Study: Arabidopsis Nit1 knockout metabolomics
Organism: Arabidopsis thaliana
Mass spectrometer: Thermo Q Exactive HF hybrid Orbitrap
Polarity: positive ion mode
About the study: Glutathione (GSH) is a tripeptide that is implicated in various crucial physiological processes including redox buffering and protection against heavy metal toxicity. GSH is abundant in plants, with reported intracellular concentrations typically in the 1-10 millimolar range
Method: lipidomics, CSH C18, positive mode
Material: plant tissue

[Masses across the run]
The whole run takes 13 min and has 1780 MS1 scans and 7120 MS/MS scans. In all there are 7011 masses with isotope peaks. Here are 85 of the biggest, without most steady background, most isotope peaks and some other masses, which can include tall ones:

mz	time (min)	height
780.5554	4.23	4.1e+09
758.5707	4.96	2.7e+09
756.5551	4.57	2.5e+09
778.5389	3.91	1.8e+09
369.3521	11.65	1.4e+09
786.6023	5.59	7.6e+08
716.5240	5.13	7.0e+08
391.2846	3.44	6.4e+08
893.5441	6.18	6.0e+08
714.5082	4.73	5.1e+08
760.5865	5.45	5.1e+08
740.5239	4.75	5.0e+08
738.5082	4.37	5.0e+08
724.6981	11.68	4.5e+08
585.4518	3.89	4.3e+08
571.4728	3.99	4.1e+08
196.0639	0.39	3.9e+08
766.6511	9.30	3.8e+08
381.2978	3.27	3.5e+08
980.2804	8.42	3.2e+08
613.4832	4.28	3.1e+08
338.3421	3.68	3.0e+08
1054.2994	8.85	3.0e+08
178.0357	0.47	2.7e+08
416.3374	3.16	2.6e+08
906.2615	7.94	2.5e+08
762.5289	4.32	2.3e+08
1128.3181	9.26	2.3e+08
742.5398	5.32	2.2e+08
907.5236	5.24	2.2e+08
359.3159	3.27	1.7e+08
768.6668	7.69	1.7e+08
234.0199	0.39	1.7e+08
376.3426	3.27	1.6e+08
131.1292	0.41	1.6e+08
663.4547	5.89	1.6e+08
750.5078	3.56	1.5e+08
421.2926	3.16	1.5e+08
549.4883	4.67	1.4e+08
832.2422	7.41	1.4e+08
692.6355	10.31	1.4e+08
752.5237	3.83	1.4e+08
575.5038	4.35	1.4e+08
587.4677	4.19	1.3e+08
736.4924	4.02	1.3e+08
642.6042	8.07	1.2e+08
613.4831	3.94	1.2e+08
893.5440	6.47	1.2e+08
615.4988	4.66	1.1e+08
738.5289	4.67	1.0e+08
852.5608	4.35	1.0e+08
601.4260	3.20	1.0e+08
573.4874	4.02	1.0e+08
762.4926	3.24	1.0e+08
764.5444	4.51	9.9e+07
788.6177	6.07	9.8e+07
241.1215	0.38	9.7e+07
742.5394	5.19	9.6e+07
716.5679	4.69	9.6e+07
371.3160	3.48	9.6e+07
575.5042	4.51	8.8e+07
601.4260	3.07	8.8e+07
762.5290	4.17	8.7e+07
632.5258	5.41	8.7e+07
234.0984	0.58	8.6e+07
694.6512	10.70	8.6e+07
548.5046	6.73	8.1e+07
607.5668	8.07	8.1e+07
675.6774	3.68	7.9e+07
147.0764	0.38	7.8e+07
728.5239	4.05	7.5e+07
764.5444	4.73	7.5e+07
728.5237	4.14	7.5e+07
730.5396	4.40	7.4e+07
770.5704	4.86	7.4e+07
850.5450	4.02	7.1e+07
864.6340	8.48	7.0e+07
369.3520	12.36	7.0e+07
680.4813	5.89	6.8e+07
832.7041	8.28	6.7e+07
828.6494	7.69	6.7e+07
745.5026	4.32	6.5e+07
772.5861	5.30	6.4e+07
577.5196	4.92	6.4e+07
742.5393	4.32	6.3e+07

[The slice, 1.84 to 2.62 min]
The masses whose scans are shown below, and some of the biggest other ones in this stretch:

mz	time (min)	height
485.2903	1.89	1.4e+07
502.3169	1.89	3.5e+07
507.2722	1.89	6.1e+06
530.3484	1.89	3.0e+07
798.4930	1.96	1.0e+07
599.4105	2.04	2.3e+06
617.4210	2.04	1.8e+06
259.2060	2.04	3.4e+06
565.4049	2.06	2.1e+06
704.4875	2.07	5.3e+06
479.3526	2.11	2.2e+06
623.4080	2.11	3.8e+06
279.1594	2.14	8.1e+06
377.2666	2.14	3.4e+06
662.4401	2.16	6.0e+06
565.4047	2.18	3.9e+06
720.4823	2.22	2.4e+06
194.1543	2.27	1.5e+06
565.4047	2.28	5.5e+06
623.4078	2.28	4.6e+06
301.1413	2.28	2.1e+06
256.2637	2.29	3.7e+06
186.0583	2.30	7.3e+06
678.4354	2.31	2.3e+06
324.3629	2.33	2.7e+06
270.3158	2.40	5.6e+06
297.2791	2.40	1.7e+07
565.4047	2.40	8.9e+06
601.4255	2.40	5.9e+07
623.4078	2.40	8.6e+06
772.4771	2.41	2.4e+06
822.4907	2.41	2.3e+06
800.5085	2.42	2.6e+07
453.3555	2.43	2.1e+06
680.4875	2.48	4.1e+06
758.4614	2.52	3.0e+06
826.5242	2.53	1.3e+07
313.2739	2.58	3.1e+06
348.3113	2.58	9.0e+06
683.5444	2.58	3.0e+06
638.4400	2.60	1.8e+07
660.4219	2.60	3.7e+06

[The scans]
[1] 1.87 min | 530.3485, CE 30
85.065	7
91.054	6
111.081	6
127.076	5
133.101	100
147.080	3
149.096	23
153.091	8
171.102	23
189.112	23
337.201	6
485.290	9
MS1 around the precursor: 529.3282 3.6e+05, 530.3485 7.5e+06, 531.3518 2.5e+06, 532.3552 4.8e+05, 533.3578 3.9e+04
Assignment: The ion is C31H48NO6+. Confidence 0.97.
Peak formulas, by exact mass: m/z 485.290 C29H41O6+ (loss of C2H7N) | m/z 337.201 C19H29O5+ (loss of C12H19NO) | m/z 189.112 C9H17O4+ | m/z 171.102 C9H15O3+ | m/z 153.091 C9H13O2+ | m/z 149.096 C10H13O+ | m/z 133.101 C10H13+ | m/z 127.076 C7H11O2+ | m/z 111.081 C7H11O+ | m/z 91.054 C7H7+ | m/z 85.065 C5H9O+

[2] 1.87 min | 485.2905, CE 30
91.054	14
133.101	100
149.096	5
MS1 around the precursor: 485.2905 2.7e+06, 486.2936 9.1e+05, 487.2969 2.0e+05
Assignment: C29H40O6, [M+H]+: CCCc1ccc(C2OC(C(O)CO)C3OC(c4ccc(CCC)cc4)OC(CCC)C3O2)cc1 or an isomer (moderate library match).
Peak formulas, by exact mass: m/z 149.096 C10H13O+ | m/z 133.101 C10H13+ | m/z 91.054 C7H7+

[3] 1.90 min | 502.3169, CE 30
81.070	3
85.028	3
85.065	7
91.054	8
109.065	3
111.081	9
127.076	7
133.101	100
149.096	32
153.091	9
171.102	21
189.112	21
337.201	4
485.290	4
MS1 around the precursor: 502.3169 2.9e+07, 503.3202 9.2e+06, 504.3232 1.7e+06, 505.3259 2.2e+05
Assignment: Comes out with scan 2, and the two masses fit one molecule, C29H40O6, as [M+H]+ there and [M+NH4]+ here. [M+NH4]+ of C29H40O6; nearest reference CCCc1ccc(C2OC(C(O)CO)C3OC(c4ccc(CCC)cc4)OC(CCC)C3O2)cc1, or a close isomer.
Peak formulas, by exact mass: m/z 485.290 C29H41O6+ (loss of NH3) | m/z 189.112 C9H17O4+ | m/z 171.102 C9H15O3+ | m/z 153.091 C9H13O2+ | m/z 149.096 C10H13O+ | m/z 133.101 C10H13+ | m/z 109.065 C7H9O+ | m/z 91.054 C7H7+ | m/z 85.065 C5H9O+

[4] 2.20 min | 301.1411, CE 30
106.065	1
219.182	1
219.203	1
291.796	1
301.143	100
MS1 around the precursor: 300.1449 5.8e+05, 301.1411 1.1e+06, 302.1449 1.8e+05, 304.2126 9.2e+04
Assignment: The ion is C16H22NaO4+. A better scan would help confirm this.

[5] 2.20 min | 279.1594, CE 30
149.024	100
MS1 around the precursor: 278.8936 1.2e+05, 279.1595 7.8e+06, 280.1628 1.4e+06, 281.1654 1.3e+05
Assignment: Tentatively Dibutyl phthalate, CCCCOC(=O)c1ccccc1C(=O)OCCCC or a related isomer (C16H22O4, [M+H]+). Confidence 0.52. Likely class: Benzene and substituted derivatives.
Peak formulas, by exact mass: m/z 149.024 C8H5O3+ (loss of C8H18O)
Ranked candidates for C16H22O4 [M+H]+: 0.48 Dibutyl phthalate, CCCCOC(=O)c1ccccc1C(=O)OCCCC | 0.06 Diisobutyl phthalate, CC(C)COC(=O)c1ccccc1C(=O)OCC(C)C | 0.05 Octyl hydrogen phthalate, CCCCCCCCOC(=O)c1ccccc1C(=O)O | 0.04 Butyl isobutyl phthalate, CCCCOC(=O)c1ccccc1C(=O)OCC(C)C | 0.37 other

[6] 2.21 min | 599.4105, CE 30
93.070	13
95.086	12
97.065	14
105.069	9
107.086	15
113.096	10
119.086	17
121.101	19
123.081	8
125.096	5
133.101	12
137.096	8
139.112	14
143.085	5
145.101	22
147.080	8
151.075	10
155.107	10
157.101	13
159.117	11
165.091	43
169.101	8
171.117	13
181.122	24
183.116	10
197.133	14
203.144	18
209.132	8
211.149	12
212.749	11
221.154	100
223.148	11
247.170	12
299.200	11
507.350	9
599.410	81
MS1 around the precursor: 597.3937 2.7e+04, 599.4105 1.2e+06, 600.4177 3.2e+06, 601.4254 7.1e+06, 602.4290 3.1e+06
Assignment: Low-mass fragments fit 171.117 C13H15+, 169.101 C13H13+, 165.091 C10H13O2+, 159.117 C12H15+, 157.101 C12H13+, 155.107 C9H15O2+, 147.080 C10H11O+, 145.101 C11H13+, 139.112 C9H15O+, 137.096 C9H13O+, 133.101 C10H13+, 123.081 C8H11O+, 121.101 C9H13+, 119.086 C9H11+, 113.096 C7H13O+, 107.086 C8H11+, 97.065 C6H9O+, 95.086 C7H11+, 93.070 C7H9+. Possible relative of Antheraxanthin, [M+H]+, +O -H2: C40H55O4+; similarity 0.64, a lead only.

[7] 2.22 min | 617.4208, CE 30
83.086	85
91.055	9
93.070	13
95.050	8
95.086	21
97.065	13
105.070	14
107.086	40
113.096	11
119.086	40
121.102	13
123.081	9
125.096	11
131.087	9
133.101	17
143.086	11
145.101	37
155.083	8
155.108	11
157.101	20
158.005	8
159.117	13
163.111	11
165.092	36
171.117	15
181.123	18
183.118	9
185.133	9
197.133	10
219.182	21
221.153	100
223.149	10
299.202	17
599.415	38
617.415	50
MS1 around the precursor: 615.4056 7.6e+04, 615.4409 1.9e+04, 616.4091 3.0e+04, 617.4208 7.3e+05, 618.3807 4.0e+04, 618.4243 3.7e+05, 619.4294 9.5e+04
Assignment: Likely formula C40H56O5 ([M+H]+, ion C40H57O5+). Confidence 0.85.
Peak formulas, by exact mass: m/z 617.415 precursor | m/z 299.202 C20H27O2+ | m/z 223.149 C17H19+ | m/z 221.153 C14H21O2+ | m/z 197.133 C15H17+ | m/z 185.133 C14H17+ | m/z 183.118 C14H15+ | m/z 181.123 C11H17O2+ | m/z 171.117 C13H15+ | m/z 165.092 C10H13O2+ | m/z 163.111 C11H15O+ | m/z 159.117 C12H15+ | m/z 157.101 C12H13+ | m/z 145.101 C11H13+ | m/z 143.086 C11H11+ | m/z 133.101 C10H13+ | m/z 125.096 C8H13O+ | m/z 123.081 C8H11O+ | m/z 121.102 C9H13+ | m/z 119.086 C9H11+ | m/z 113.096 C7H13O+ | m/z 107.086 C8H11+ | m/z 105.070 C8H9+ | m/z 97.065 C6H9O+ | m/z 95.086 C7H11+ | m/z 95.050 C6H7O+ | m/z 93.070 C7H9+ | m/z 91.055 C7H7+ | m/z 83.086 C6H11+

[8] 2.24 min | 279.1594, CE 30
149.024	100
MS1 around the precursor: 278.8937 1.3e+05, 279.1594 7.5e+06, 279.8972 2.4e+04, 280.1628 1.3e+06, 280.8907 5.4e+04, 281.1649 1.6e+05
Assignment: Tentatively Dibutyl phthalate, CCCCOC(=O)c1ccccc1C(=O)OCCCC or a related isomer (C16H22O4, [M+H]+). Confidence 0.61. Likely class: Benzene and substituted derivatives.
Peak formulas, by exact mass: m/z 149.024 C8H5O3+ (loss of C8H18O)
Ranked candidates for C16H22O4 [M+H]+: 0.47 Dibutyl phthalate, CCCCOC(=O)c1ccccc1C(=O)OCCCC | 0.04 Octyl hydrogen phthalate, CCCCCCCCOC(=O)c1ccccc1C(=O)O | 0.04 Diisobutyl phthalate, CC(C)COC(=O)c1ccccc1C(=O)OCC(C)C | 0.45 other

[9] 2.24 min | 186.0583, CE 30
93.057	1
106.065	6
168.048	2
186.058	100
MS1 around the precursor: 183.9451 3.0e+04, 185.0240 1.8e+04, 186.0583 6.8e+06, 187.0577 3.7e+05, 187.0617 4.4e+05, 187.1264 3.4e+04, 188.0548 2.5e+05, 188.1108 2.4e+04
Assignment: Tentative composition C8H12NO2S+. The call may need more than this one scan. Confidence 0.73.
Peak formulas, by exact mass: m/z 186.058 precursor | m/z 168.048 C8H10NOS+ (loss of H2O) | m/z 106.065 C7H8N+ (loss of CH4O2S) | m/z 93.057 C6H7N+•

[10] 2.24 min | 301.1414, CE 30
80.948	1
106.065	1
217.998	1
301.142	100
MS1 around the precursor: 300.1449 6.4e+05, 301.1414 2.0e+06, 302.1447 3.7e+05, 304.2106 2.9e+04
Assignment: The ion is C16H22NaO4+. Another ion of the same compound would help confirm this.

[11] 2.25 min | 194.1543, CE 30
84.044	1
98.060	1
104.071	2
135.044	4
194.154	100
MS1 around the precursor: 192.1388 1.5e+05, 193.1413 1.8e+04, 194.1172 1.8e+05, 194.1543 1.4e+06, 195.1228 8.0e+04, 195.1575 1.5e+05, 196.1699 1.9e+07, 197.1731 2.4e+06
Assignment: Tentative composition C12H20NO+. The call may need more than this one scan.

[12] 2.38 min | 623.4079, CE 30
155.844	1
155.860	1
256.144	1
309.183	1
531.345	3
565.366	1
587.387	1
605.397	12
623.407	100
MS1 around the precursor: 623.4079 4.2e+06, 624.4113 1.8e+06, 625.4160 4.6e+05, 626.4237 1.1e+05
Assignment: Likely formula C40H56O4 ([M+Na]+, ion C40H56NaO4+). Confidence 0.98.
Peak formulas, by exact mass: m/z 623.407 precursor | m/z 605.397 C40H54NaO3+ (loss of H2O) | m/z 565.366 C37H50NaO3+ (loss of C3H6O) | m/z 531.345 C33H48NaO4+ (loss of C7H8) | m/z 309.183 C19H26NaO2+
Ranked candidates for C40H56O4 [M+Na]+: 0.38 9'-cis-neoxanthin, CC(C=C=C1C(C)(C)CC(O)CC1(C)O)=CC=CC(C)=CC=CC=C(C)C=CC=C(C)C=CC12OC1(C)CC(O)CC2(C)C | 0.62 other

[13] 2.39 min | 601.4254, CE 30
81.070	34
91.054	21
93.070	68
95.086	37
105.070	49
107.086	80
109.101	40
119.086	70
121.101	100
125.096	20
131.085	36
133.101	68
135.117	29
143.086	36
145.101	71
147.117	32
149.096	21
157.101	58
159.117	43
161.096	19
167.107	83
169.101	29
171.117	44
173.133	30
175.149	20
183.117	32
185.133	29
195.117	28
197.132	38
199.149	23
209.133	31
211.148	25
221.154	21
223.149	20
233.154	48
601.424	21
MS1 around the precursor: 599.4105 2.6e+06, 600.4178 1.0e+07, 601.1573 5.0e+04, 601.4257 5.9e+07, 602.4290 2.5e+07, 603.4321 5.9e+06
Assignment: The ion is C40H57O4+. Confidence 1.00.
Peak formulas, by exact mass: m/z 601.424 precursor | m/z 233.154 C15H21O2+ | m/z 223.149 C17H19+ | m/z 221.154 C14H21O2+ | m/z 211.148 C16H19+ | m/z 209.133 C16H17+ | m/z 199.149 C15H19+ | m/z 197.132 C15H17+ | m/z 195.117 C15H15+ | m/z 185.133 C14H17+ | m/z 183.117 C14H15+ | m/z 175.149 C13H19+ | m/z 173.133 C13H17+ | m/z 171.117 C13H15+ | m/z 169.101 C13H13+ | m/z 167.107 C10H15O2+ | m/z 161.096 C11H13O+ | m/z 159.117 C12H15+ | m/z 157.101 C12H13+ | m/z 149.096 C10H13O+ | m/z 147.117 C11H15+ | m/z 145.101 C11H13+ | m/z 143.086 C11H11+ | m/z 135.117 C10H15+ | m/z 133.101 C10H13+ | m/z 131.085 C10H11+ | m/z 125.096 C8H13O+ | m/z 121.101 C9H13+ | m/z 119.086 C9H11+ | m/z 109.101 C8H13+ | m/z 107.086 C8H11+ | m/z 105.070 C8H9+ | m/z 95.086 C7H11+ | m/z 93.070 C7H9+ | m/z 91.054 C7H7+ | m/z 81.070 C6H9+

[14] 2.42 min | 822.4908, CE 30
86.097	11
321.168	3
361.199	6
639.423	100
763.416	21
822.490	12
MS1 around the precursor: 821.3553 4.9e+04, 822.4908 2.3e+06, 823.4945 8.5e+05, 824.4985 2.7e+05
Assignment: Tentatively the lipid PC 34:5;O3 (C42H74NO11P, [M+Na]+). Confidence 0.65.
Peak formulas, by exact mass: m/z 822.490 precursor | m/z 763.416 C39H65NaO11P+ (loss of C3H9N) | m/z 86.097 C5H12N+

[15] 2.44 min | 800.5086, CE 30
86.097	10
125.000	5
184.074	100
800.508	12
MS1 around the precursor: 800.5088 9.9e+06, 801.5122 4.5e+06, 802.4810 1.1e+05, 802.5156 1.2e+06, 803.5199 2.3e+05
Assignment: Comes out with scan 14, and together they fit one molecule, C42H74NO11P, as [M+Na]+ there and [M+H]+ here. So this ion is probably C42H75NO11P+.
Peak formulas, by exact mass: m/z 800.508 precursor | m/z 184.074 C5H15NO4P+ | m/z 125.000 C2H6O4P+ | m/z 86.097 C5H12N+

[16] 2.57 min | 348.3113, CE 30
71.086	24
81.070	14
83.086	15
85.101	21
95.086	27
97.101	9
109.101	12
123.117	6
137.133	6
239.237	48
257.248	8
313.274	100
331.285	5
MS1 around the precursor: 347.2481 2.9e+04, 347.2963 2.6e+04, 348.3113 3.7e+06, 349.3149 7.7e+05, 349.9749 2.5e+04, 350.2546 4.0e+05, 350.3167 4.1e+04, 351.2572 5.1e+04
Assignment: [M+NH4]+ of MG 16:0, C19H38O4; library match, given at the level the spectrum supports. The spectrum gives chain length, not branching or attachment site.
Peak formulas, by exact mass: m/z 331.285 C19H39O4+ (loss of NH3) | m/z 313.274 C19H37O3+ (loss of H2O + NH3) | m/z 257.248 C16H33O2+ (loss of C3H9NO2) | m/z 239.237 C16H31O+ | m/z 137.133 C10H17+ | m/z 123.117 C9H15+ | m/z 109.101 C8H13+ | m/z 97.101 C7H13+ | m/z 95.086 C7H11+ | m/z 85.101 C6H13+ | m/z 83.086 C6H11+ | m/z 81.070 C6H9+ | m/z 71.086 C5H11+

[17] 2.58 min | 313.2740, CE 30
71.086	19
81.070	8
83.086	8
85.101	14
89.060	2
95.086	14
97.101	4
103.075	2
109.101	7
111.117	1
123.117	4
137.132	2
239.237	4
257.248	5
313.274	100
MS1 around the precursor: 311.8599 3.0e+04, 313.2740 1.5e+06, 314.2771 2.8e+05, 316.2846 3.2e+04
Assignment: The ion is C19H37O3+. Confidence 1.00.
Peak formulas, by exact mass: m/z 313.274 precursor | m/z 257.248 C16H33O2+ (loss of C3H4O) | m/z 239.237 C16H31O+ (loss of C3H6O2) | m/z 137.132 C10H17+ (loss of C9H20O3) | m/z 123.117 C9H15+ (loss of C10H22O3) | m/z 111.117 C8H15+ | m/z 109.101 C8H13+ | m/z 103.075 C5H11O2+ | m/z 97.101 C7H13+ | m/z 95.086 C7H11+ | m/z 85.101 C6H13+ | m/z 83.086 C6H11+ | m/z 81.070 C6H9+ | m/z 71.086 C5H11+

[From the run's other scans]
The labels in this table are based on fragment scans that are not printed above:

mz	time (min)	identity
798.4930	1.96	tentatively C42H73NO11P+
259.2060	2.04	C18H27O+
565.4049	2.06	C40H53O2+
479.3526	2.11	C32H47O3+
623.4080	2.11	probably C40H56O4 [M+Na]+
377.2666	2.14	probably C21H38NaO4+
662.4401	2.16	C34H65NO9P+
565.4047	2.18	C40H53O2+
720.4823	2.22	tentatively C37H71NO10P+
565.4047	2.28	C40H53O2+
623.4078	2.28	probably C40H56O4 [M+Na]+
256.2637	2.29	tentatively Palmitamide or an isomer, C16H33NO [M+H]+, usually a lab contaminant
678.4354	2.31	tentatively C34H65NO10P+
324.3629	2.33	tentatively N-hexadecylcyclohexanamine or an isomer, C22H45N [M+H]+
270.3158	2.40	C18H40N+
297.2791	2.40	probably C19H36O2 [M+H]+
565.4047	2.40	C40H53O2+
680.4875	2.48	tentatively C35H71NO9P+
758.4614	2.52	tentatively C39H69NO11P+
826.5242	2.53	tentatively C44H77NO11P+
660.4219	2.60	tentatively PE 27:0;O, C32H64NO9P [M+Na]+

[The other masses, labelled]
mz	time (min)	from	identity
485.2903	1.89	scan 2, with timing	probably [M+H]+ of the molecule that gives 502.3169 (C29H40O6)
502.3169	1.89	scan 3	tentatively CCCc1ccc(C2OC(C(O)CO)C3OC(c4ccc(CCC)cc4)OC(CCC)C3O2)cc1 or an isomer, C29H40O6 [M+NH4]+
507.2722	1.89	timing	probably [M+Na]+ of the molecule that gives 502.3169 (C29H40O6)
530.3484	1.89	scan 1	C31H48NO6+
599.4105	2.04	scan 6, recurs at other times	no label (perhaps background, or a peak's tail)
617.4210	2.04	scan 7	probably C40H56O5 [M+H]+
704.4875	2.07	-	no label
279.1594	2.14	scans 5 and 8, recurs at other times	tentatively Dibutyl phthalate or an isomer, C16H22O4 [M+H]+, usually a lab contaminant (perhaps background, or a peak's tail)
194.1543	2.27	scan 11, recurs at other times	tentatively C12H20NO+ (perhaps background, or a peak's tail)
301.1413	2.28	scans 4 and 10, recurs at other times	probably C16H22NaO4+ (perhaps background, or a peak's tail)
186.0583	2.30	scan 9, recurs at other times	tentatively C8H12NO2S+ (perhaps background, or a peak's tail)
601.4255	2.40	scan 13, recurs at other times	C40H57O4+ (perhaps background, or a peak's tail)
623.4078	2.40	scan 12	probably C40H56O4 [M+Na]+
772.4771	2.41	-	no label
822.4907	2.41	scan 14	tentatively PC 34:5;O3, C42H74NO11P [M+Na]+
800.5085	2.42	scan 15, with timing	probably [M+H]+ of the molecule that gives 822.4907 (tentatively PC 34:5;O3)
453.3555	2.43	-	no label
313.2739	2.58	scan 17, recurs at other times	C19H37O3+ (perhaps background, or a peak's tail)
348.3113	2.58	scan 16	putatively MG 16:0, C19H38O4 [M+NH4]+
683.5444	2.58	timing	probably [2M+Na]+ of the molecule that gives 348.3113 (putatively MG 16:0)
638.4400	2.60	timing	probably [M+H]+ of the molecule that gives 660.4219 (tentatively PE 27:0;O)

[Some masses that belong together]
- At 1.89 min, 3 masses probably come from one molecule, tentatively CCCc1ccc(C2OC(C(O)CO)C3OC(c4ccc(CCC)cc4)OC(CCC)C3O2)cc1 or an isomer (C29H40O6): 502.3169 [M+NH4]+, 485.2903 [M+H]+ and 507.2722 [M+Na]+.
- At 2.41 min, 2 masses probably come from one molecule, tentatively PC 34:5;O3 (C42H74NO11P): 822.4907 [M+Na]+ and 800.5085 [M+H]+.
- At 2.58 min, 2 masses probably come from one molecule, putatively MG 16:0 (C19H38O4): 348.3113 [M+NH4]+ and 683.5444 [2M+Na]+.
- At 2.60 min, 2 masses probably come from one molecule, tentatively PE 27:0;O (C32H64NO9P): 660.4219 [M+Na]+ and 638.4400 [M+H]+.